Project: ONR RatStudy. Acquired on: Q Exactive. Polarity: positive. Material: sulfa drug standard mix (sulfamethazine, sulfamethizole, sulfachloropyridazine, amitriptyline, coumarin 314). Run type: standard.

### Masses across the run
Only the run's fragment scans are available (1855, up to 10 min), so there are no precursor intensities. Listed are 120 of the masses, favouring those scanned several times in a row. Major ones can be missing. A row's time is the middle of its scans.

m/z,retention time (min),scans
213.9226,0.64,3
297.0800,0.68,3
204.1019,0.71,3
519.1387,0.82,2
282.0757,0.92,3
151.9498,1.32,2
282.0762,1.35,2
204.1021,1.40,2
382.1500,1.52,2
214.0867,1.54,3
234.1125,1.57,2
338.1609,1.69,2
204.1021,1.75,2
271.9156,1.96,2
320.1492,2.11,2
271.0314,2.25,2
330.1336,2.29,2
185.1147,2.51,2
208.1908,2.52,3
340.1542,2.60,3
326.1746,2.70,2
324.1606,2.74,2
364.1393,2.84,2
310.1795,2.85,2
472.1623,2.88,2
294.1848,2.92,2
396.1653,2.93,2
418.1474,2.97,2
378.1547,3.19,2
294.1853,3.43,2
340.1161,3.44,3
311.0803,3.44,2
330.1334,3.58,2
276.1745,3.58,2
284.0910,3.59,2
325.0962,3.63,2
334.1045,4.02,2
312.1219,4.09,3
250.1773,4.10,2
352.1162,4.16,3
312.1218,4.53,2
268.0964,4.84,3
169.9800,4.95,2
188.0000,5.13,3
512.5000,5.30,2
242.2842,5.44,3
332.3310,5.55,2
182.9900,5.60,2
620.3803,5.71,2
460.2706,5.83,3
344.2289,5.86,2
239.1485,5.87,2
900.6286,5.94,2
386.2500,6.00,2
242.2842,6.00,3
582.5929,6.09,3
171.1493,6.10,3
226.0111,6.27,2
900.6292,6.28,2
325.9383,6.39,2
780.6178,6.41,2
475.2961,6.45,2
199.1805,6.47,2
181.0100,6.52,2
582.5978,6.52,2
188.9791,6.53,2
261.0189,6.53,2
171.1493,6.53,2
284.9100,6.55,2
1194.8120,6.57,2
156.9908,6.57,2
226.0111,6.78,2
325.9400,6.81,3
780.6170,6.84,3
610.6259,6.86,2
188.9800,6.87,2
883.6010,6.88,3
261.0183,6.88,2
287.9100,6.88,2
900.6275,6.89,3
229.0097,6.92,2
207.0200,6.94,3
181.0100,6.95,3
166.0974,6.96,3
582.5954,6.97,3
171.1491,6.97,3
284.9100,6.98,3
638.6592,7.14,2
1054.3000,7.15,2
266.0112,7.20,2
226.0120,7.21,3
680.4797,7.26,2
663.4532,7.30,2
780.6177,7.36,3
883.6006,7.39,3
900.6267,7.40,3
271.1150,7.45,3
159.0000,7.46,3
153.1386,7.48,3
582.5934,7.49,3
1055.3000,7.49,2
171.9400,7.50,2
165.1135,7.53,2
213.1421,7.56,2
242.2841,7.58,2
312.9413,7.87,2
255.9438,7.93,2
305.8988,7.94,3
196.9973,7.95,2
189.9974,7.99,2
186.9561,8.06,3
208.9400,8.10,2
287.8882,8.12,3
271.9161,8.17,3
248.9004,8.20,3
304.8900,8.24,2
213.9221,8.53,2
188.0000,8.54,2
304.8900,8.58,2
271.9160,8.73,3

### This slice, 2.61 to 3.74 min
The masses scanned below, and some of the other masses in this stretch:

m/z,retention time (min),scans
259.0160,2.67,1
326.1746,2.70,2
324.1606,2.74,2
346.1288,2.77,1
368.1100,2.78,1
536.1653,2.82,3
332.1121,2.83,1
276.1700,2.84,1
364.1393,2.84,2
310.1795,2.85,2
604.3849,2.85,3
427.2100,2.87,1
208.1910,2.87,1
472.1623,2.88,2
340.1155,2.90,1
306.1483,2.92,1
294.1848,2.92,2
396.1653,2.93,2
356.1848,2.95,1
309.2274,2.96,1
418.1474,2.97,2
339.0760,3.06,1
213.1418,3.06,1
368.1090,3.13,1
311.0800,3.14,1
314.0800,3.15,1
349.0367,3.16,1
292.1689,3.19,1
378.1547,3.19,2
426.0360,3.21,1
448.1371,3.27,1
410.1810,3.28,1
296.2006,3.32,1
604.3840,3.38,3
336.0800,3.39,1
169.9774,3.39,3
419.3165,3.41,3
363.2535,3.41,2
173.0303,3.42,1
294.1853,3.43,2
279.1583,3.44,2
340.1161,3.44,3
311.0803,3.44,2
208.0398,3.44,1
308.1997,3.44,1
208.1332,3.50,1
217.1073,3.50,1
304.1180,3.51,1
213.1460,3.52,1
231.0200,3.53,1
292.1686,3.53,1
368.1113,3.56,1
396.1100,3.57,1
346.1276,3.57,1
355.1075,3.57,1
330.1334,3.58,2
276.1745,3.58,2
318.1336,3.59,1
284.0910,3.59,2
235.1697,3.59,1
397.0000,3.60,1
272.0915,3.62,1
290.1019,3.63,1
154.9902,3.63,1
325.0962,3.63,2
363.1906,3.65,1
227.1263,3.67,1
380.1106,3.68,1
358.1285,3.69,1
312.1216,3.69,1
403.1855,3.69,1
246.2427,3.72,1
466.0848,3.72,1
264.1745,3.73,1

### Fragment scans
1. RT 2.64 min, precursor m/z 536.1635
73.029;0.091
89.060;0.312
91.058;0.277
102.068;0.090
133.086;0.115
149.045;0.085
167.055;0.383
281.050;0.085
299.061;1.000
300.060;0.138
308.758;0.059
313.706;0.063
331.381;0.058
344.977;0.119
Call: Likely siloxane background ion.

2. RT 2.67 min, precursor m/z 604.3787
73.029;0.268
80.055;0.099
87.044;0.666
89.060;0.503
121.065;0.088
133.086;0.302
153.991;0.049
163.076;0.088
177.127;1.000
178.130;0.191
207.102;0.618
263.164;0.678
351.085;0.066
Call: [M+NH4]+ of C34H50O8; probably Cc1cc(CCC(=O)OCCOCCOCCOC(=O)CCc2cc(C)c(O)c(C(C)(C)C)c2)cc(C(C)(C)C)c1O or a near isomer.
Peak formulas, by exact mass: 73.029: C3H5O2+ | 87.044: C4H7O2+ | 121.065: C8H9O+ | 163.076: C10H11O2+ | 177.127: C12H17O+ | 207.102: C12H15O3+ | 263.164: C16H23O3+
Candidates for C34H50O8 [M+NH4]+, with the chance of each: Cc1cc(CCC(=O)OCCOCCOCCOC(=O)CCc2cc(C)c(O)c(C(C)(C)C)c2)cc(C(C)(C)C)c1O (0.27) | Cc1cc(O)c(C(C)(C)C)cc1CCC(=O)OCCOCCOCCOC(=O)CCc1cc(C(C)(C)C)c(O)cc1C (0.08) | CCCCc1cc(CCC(=O)OCCOCCOCCOC(=O)CCc2cc(C)c(O)c(CCCC)c2)cc(C)c1O (0.04) | Cc1cc(CCC(=O)OCCOCCOCCOC(=O)CCc2cc(C)c(O)c(CC(C)C)c2)cc(CC(C)C)c1O (0.04) | Cc1c(CCC(=O)OCCOCCOCCOC(=O)CCc2ccc(O)c(C(C)(C)C)c2C)ccc(O)c1C(C)(C)C (0.03) | something else (0.54)

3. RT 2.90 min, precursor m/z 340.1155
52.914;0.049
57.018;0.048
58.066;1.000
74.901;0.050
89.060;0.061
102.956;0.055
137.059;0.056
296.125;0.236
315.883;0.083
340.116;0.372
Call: Ion C17H19NNaO5+, likely [M+Na]+ of C17H19NO5; structure open. This ion alone may not settle the call.
Peak formulas, by exact mass: 58.066: C3H8N+ | 296.125: C16H19NNaO3+ (loss of CO2) | 340.116: C17H19NNaO5+ precursor

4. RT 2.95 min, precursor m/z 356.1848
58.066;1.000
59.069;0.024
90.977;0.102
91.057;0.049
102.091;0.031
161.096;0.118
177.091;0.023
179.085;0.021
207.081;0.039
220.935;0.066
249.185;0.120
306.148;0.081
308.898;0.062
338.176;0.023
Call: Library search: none. Tentative formulas, best first: C21H26NO4+ 0.85; C14H31NO7P+ 0.09. The first would be C21H25NO4 as [M+H]+. If C21H26NO4+: fragments: 306.148 C20H20NO2+, 161.096 C11H13O+, 58.066 C3H8N+.

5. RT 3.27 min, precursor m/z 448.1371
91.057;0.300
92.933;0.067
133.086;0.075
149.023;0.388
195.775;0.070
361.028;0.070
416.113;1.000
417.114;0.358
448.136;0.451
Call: Ion C20H27KNO8+, likely [M+K]+ of C20H27NO8; structure open. This ion alone may not settle the call.
Peak formulas, by exact mass: 133.086: C6H13O3+ | 149.023: C8H5O3+ | 416.113: C19H23KNO7+ (loss of CH4O) | 448.136: C20H27KNO8+ precursor

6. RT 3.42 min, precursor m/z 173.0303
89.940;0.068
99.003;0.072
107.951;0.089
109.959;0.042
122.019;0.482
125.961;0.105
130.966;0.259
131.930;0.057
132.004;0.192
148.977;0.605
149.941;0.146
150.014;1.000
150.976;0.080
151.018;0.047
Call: Likely inorganic or metal-containing ion.

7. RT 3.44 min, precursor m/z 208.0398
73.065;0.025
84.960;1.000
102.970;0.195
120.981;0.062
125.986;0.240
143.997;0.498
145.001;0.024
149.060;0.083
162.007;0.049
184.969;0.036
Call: Reads as calcium adduct ion (CaC7H10N3O2+).

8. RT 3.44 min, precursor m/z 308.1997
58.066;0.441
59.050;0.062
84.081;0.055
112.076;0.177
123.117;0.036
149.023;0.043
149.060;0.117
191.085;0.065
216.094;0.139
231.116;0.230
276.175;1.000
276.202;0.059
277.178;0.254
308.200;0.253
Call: Ion formula probably C21H26NO+.
Peak formulas, by exact mass: 58.066: C3H8N+ | 59.050: C3H7O+ | 84.081: C5H10N+ | 112.076: C6H10NO+ | 191.085: C15H11+ | 231.116: C18H15+ | 276.175: C20H22N+ (loss of CH4O) | 308.200: C21H26NO+ precursor
Candidates for C21H25NO [M+H]+, with the chance of each: COC1(CCCN(C)C)c2ccccc2C=Cc2ccccc21 (in silico) (0.14) | something else (0.86)

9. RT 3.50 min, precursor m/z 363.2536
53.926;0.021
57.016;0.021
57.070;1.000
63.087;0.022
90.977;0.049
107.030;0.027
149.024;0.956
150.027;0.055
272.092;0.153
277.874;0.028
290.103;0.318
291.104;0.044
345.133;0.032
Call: The ion is C22H35O4+. A better scan would help confirm this.
Peak formulas, by exact mass: 57.070: C4H9+ | 149.024: C8H5O3+
Candidates for C22H34O4 [M+H]+, with the chance of each: Diisoheptyl phthalate, CC(C)CCCCOC(=O)c1ccccc1C(=O)OCCCCC(C)C (0.27) | Diheptyl phthalate, CCCCCCCOC(=O)c1ccccc1C(=O)OCCCCCCC (0.11) | something else (0.62)

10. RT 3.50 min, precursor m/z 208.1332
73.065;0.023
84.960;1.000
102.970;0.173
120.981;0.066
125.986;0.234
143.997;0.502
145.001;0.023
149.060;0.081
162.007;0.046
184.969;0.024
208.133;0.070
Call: Ion formula probably C12H18NO2+. Some main peaks are unassigned, so the spectrum may be mixed.

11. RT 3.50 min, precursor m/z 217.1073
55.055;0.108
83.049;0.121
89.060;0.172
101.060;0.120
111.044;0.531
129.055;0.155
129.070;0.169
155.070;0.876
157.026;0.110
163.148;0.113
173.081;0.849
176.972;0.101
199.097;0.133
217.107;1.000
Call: Ion C10H17O5+, likely [M+H]+ of C10H16O5; structure open.
Peak formulas, by exact mass: 55.055: C4H7+ | 83.049: C5H7O+ | 89.060: C4H9O2+ | 101.060: C5H9O2+ | 111.044: C6H7O2+ | 129.055: C6H9O3+ (loss of C4H8O2) | 155.070: C8H11O3+ (loss of C2H6O2) | 173.081: C8H13O4+ (loss of C2H4O) | 199.097: C10H15O4+ (loss of H2O) | 217.107: C10H17O5+ precursor

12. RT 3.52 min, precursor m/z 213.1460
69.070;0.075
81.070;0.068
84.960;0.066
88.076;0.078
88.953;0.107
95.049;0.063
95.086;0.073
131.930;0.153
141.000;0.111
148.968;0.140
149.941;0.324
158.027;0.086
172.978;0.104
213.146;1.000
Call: The ion is C10H22NaO3+. This ion alone may not settle the call.

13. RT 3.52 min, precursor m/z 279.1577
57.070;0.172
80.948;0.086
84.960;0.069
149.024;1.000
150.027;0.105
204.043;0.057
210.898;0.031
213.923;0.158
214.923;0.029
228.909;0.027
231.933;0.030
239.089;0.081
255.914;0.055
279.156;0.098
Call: Ion formula probably C14H24NaO4+. A better scan would help confirm this.

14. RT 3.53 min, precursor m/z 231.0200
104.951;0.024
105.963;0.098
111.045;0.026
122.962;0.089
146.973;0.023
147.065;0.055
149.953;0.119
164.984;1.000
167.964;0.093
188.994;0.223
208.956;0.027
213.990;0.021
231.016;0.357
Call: Likely inorganic or metal-containing ion.

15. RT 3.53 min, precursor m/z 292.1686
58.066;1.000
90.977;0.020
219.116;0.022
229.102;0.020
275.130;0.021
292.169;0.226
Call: Ion C20H22NO+, likely [M+H]+ of C20H21NO; structure open.
Peak formulas, by exact mass: 58.066: C3H8N+ | 292.169: C20H22NO+ precursor
Candidates for C20H21NO [M+H]+, with the chance of each: Cotriptyline, CN(C)CC(=O)C=C1c2ccccc2CCc2ccccc21 (0.31) | something else (0.69)

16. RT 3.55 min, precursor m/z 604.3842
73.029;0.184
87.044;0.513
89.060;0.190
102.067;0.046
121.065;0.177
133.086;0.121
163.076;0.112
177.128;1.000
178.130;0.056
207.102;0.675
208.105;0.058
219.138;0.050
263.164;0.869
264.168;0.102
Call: [M+NH4]+ of C34H50O8, probably Cc1cc(CCC(=O)OCCOCCOCCOC(=O)CCc2cc(C)c(O)c(C(C)(C)C)c2)cc(C(C)(C)C)c1O. Class: Benzene and substituted derivatives.
Peak formulas, by exact mass: 73.029: C3H5O2+ | 87.044: C4H7O2+ | 121.065: C8H9O+ | 163.076: C10H11O2+ | 177.128: C12H17O+ (piece *Cc1cc(C)c(O)c(C(C)(C)C)c1) | 207.102: C12H15O3+ | 219.138: C14H19O2+ (piece *C(=O)CCc1cc(C)c(O)c(C(C)(C)C)c1) | 263.164: C16H23O3+ (piece *CCOC(=O)CCc1cc(C)c(O)c(C(C)(C)C)c1)
Candidates for C34H50O8 [M+NH4]+, with the chance of each: Cc1cc(CCC(=O)OCCOCCOCCOC(=O)CCc2cc(C)c(O)c(C(C)(C)C)c2)cc(C(C)(C)C)c1O (0.84) | something else (0.16)

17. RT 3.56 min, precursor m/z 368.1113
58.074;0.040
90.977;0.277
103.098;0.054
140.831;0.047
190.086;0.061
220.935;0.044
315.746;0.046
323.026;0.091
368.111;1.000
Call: The ion is C18H19NNaO6+. This ion alone may not settle the call.

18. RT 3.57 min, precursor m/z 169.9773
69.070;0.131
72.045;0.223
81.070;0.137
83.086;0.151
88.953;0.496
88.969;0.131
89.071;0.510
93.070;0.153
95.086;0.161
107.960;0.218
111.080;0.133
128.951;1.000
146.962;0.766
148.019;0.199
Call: Likely metal adduct ion.

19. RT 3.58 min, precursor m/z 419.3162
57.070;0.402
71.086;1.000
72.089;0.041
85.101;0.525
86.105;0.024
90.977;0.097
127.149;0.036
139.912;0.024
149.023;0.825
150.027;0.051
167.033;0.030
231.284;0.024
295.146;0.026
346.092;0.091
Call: Ion C26H43O4+, likely [M+H]+ of C26H42O4; structure open. Class: Benzene and substituted derivatives.
Peak formulas, by exact mass: 57.070: C4H9+ | 71.086: C5H11+ | 85.101: C6H13+ | 149.023: C8H5O3+

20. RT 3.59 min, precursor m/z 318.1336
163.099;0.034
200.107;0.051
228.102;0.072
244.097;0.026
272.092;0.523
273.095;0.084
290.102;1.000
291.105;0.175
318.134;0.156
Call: Ion C17H20NO5+, likely [M+H]+ of C17H19NO5; structure open.
Peak formulas, by exact mass: 200.107: C13H14NO+ | 228.102: C14H14NO2+ (loss of C3H6O3) | 272.092: C15H14NO4+ (loss of C2H6O) | 290.102: C15H16NO5+ (loss of C2H4) | 318.134: C17H20NO5+ precursor

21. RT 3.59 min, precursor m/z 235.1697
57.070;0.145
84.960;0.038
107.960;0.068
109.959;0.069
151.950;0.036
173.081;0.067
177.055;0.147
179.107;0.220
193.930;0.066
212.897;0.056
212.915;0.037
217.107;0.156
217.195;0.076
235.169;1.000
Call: Ion C15H23O2+, likely [M+H]+ of C15H22O2; structure open.

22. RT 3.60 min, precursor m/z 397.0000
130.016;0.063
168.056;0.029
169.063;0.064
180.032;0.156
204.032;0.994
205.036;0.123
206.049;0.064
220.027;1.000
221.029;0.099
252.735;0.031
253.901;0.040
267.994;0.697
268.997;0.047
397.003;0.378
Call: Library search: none. Tentative formulas, best first: C11H13N2O10S2+ 0.10.

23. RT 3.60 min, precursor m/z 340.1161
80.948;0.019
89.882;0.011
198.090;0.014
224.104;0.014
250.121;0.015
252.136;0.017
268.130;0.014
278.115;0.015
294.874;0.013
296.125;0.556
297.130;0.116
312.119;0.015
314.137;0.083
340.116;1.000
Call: Ion C17H19NNaO5+, likely [M+Na]+ of C17H19NO5; structure open. This ion alone may not settle the call.
Peak formulas, by exact mass: 296.125: C16H19NNaO3+ (loss of CO2) | 340.116: C17H19NNaO5+ precursor

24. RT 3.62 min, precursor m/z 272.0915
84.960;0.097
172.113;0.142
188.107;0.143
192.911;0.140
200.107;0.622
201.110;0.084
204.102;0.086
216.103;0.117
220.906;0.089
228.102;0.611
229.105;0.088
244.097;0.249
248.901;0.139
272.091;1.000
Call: Ion formula probably C15H14NO4+.
Peak formulas, by exact mass: 172.113: C12H14N+ (loss of C3O4) | 188.107: C12H14NO+ (loss of C3O3) | 200.107: C13H14NO+ (loss of C2O3) | 216.103: C13H14NO2+ (loss of C2O2) | 228.102: C14H14NO2+ (loss of CO2) | 244.097: C14H14NO3+ (loss of CO) | 272.091: C15H14NO4+ precursor

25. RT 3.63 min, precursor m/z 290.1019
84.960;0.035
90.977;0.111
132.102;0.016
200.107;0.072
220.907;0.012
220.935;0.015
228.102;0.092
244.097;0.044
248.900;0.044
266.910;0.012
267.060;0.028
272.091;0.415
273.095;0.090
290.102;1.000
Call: Ion C15H16NO5+, likely [M+H]+ of C15H15NO5; structure open. A better scan would help confirm this.
Peak formulas, by exact mass: 200.107: C13H14NO+ (loss of C2H2O4) | 228.102: C14H14NO2+ (loss of CH2O3) | 244.097: C14H14NO3+ (loss of CH2O2) | 272.091: C15H14NO4+ (loss of H2O) | 290.102: C15H16NO5+ precursor

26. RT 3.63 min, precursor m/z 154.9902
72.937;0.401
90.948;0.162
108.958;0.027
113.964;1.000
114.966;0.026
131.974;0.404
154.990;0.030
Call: Likely inorganic or metal-containing ion.

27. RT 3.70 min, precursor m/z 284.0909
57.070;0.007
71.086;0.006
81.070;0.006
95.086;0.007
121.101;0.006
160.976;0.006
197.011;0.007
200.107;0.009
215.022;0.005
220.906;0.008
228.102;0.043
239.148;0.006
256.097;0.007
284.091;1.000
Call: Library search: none. Tentative formulas, best first: C16H14NO4+ 0.78. The first would be C16H13NO4 as [M+H]+. If C16H14NO4+: fragments: 256.097 C15H14NO3+, 228.102 C14H14NO2+, 200.107 C13H14NO+, 81.070 C6H9+. Mass differences fit CO to 256.097.

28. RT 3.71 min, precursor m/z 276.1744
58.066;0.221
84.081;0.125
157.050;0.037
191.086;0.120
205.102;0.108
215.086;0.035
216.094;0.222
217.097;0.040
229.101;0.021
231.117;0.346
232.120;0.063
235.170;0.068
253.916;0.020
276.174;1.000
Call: [M+H]+ of C20H21N, probably cyclobenzaprine, CN(C)CCC=C1c2ccccc2C=Cc2ccccc21. Class: Dibenzocycloheptenes.
Peak formulas, by exact mass: 58.066: C3H8N+ dimethyliminium | 84.081: C5H10N+ | 191.086: C15H11+ (loss of C5H11N) | 205.102: C16H13+ (piece *C=C1c2ccccc2C=Cc2ccccc21) | 231.117: C18H15+ (loss of C2H7N) | 276.174: C20H22N+ precursor
Candidates for C20H21N [M+H]+, with the chance of each: cyclobenzaprine, CN(C)CCC=C1c2ccccc2C=Cc2ccccc21 (0.74) | something else (0.26)

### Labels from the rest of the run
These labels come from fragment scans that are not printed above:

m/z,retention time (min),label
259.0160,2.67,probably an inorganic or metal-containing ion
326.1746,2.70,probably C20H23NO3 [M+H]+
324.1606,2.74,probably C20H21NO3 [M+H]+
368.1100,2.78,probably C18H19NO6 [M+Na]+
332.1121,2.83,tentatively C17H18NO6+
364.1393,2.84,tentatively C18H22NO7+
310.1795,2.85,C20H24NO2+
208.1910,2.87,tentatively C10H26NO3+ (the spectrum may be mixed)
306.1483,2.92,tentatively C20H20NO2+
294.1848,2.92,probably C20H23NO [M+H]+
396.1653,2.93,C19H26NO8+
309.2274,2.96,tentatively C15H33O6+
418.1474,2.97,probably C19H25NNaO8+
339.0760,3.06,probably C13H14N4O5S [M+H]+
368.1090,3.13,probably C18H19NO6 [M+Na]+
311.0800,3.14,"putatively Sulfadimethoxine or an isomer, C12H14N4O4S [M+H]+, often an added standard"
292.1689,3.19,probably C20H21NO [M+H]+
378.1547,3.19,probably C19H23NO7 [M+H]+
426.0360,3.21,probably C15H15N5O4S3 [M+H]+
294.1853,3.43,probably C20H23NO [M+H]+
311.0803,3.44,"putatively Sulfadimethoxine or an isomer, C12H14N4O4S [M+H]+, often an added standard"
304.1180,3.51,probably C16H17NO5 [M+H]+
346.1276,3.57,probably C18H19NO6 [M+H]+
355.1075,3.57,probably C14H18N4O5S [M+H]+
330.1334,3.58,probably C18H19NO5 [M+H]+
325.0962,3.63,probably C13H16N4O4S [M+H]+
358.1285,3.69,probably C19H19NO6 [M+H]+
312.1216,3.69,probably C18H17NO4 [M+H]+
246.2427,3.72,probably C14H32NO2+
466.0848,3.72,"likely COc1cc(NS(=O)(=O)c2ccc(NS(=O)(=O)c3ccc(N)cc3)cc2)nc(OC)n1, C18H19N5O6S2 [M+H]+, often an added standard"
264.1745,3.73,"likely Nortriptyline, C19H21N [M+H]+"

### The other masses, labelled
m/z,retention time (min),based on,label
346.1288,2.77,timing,probably [M+H]+ of the molecule that gives 368.1100 (C18H19NO6)
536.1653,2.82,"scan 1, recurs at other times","probably a siloxane background ion (perhaps background, or a peak's tail)"
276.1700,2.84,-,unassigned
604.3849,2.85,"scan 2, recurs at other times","likely Cc1cc(CCC(=O)OCCOCCOCCOC(=O)CCc2cc(C)c(O)c(C(C)(C)C)c2)cc(C(C)(C)C)c1O or an isomer, C34H50O8 [M+NH4]+, usually a lab contaminant (perhaps background, or a peak's tail)"
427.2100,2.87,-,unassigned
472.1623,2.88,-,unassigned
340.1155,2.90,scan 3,probably C17H19NO5 [M+Na]+
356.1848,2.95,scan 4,unassigned
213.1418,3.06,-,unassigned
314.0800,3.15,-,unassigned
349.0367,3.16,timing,"probably [M+K]+ of the molecule that gives 311.0800 (putatively Sulfadimethoxine or an isomer), often an added standard"
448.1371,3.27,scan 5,probably C20H27NO8 [M+K]+
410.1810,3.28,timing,probably [M+H]+ of the molecule that gives 448.1371 (C20H27NO8)
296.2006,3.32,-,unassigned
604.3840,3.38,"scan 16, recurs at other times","likely Cc1cc(CCC(=O)OCCOCCOCCOC(=O)CCc2cc(C)c(O)c(C(C)(C)C)c2)cc(C(C)(C)C)c1O, C34H50O8 [M+NH4]+, usually a lab contaminant (perhaps background, or a peak's tail)"
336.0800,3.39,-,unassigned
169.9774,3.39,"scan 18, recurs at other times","probably a metal adduct ion (perhaps background, or a peak's tail)"
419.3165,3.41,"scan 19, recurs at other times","probably C26H42O4 [M+H]+ (perhaps background, or a peak's tail)"
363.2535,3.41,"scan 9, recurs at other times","probably C22H35O4+ (perhaps background, or a peak's tail)"
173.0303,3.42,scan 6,probably an inorganic or metal-containing ion
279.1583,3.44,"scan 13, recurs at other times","tentatively C14H24NaO4+ (perhaps background, or a peak's tail)"
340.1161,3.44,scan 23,probably C17H19NO5 [M+Na]+
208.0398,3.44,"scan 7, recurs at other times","probably a calcium adduct ion (perhaps background, or a peak's tail)"
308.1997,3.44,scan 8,tentatively C21H26NO+
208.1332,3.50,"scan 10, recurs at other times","tentatively C12H18NO2+ (the spectrum may be mixed) (perhaps background, or a peak's tail)"
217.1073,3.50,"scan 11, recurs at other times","probably C10H16O5 [M+H]+ (perhaps background, or a peak's tail)"
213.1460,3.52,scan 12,probably C10H22NaO3+
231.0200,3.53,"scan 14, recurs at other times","probably an inorganic or metal-containing ion (perhaps background, or a peak's tail)"
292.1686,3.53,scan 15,probably C20H21NO [M+H]+
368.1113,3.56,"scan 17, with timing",probably [M+Na]+ of the molecule that gives 346.1276 (C18H19NO6)
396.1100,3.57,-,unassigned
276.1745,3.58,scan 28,"likely cyclobenzaprine, C20H21N [M+H]+"
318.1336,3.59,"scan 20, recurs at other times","probably C17H19NO5 [M+H]+ (perhaps background, or a peak's tail)"
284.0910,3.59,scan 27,unassigned
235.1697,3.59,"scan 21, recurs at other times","probably C15H22O2 [M+H]+ (perhaps background, or a peak's tail)"
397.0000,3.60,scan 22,unassigned
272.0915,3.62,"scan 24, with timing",probably [M+H-H2O]+ of the molecule that gives 290.1019 (C15H15NO5)
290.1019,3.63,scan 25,probably C15H15NO5 [M+H]+
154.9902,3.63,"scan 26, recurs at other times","probably an inorganic or metal-containing ion (perhaps background, or a peak's tail)"
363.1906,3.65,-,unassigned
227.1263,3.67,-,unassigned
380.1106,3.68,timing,probably [M+Na]+ of the molecule that gives 358.1285 (C19H19NO6)
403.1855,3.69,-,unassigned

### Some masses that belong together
- At 2.78 min, 2 masses probably come from one molecule, C18H19NO6: 368.1100 [M+Na]+ and 346.1288 [M+H]+.
- At 3.14 min, 2 masses probably come from one molecule, putatively Sulfadimethoxine or an isomer (C12H14N4O4S), often an added standard: 311.0800 [M+H]+ and 349.0367 [M+K]+.
- At 3.27 min, 2 masses probably come from one molecule, C20H27NO8: 448.1371 [M+K]+ and 410.1810 [M+H]+.
- At 3.57 min, 2 masses probably come from one molecule, C18H19NO6: 346.1276 [M+H]+ and 368.1113 [M+Na]+.
- At 3.63 min, 2 masses probably come from one molecule, C15H15NO5: 290.1019 [M+H]+ and 272.0915 [M+H-H2O]+.
- At 3.69 min, 2 masses probably come from one molecule, C19H19NO6: 358.1285 [M+H]+ and 380.1106 [M+Na]+.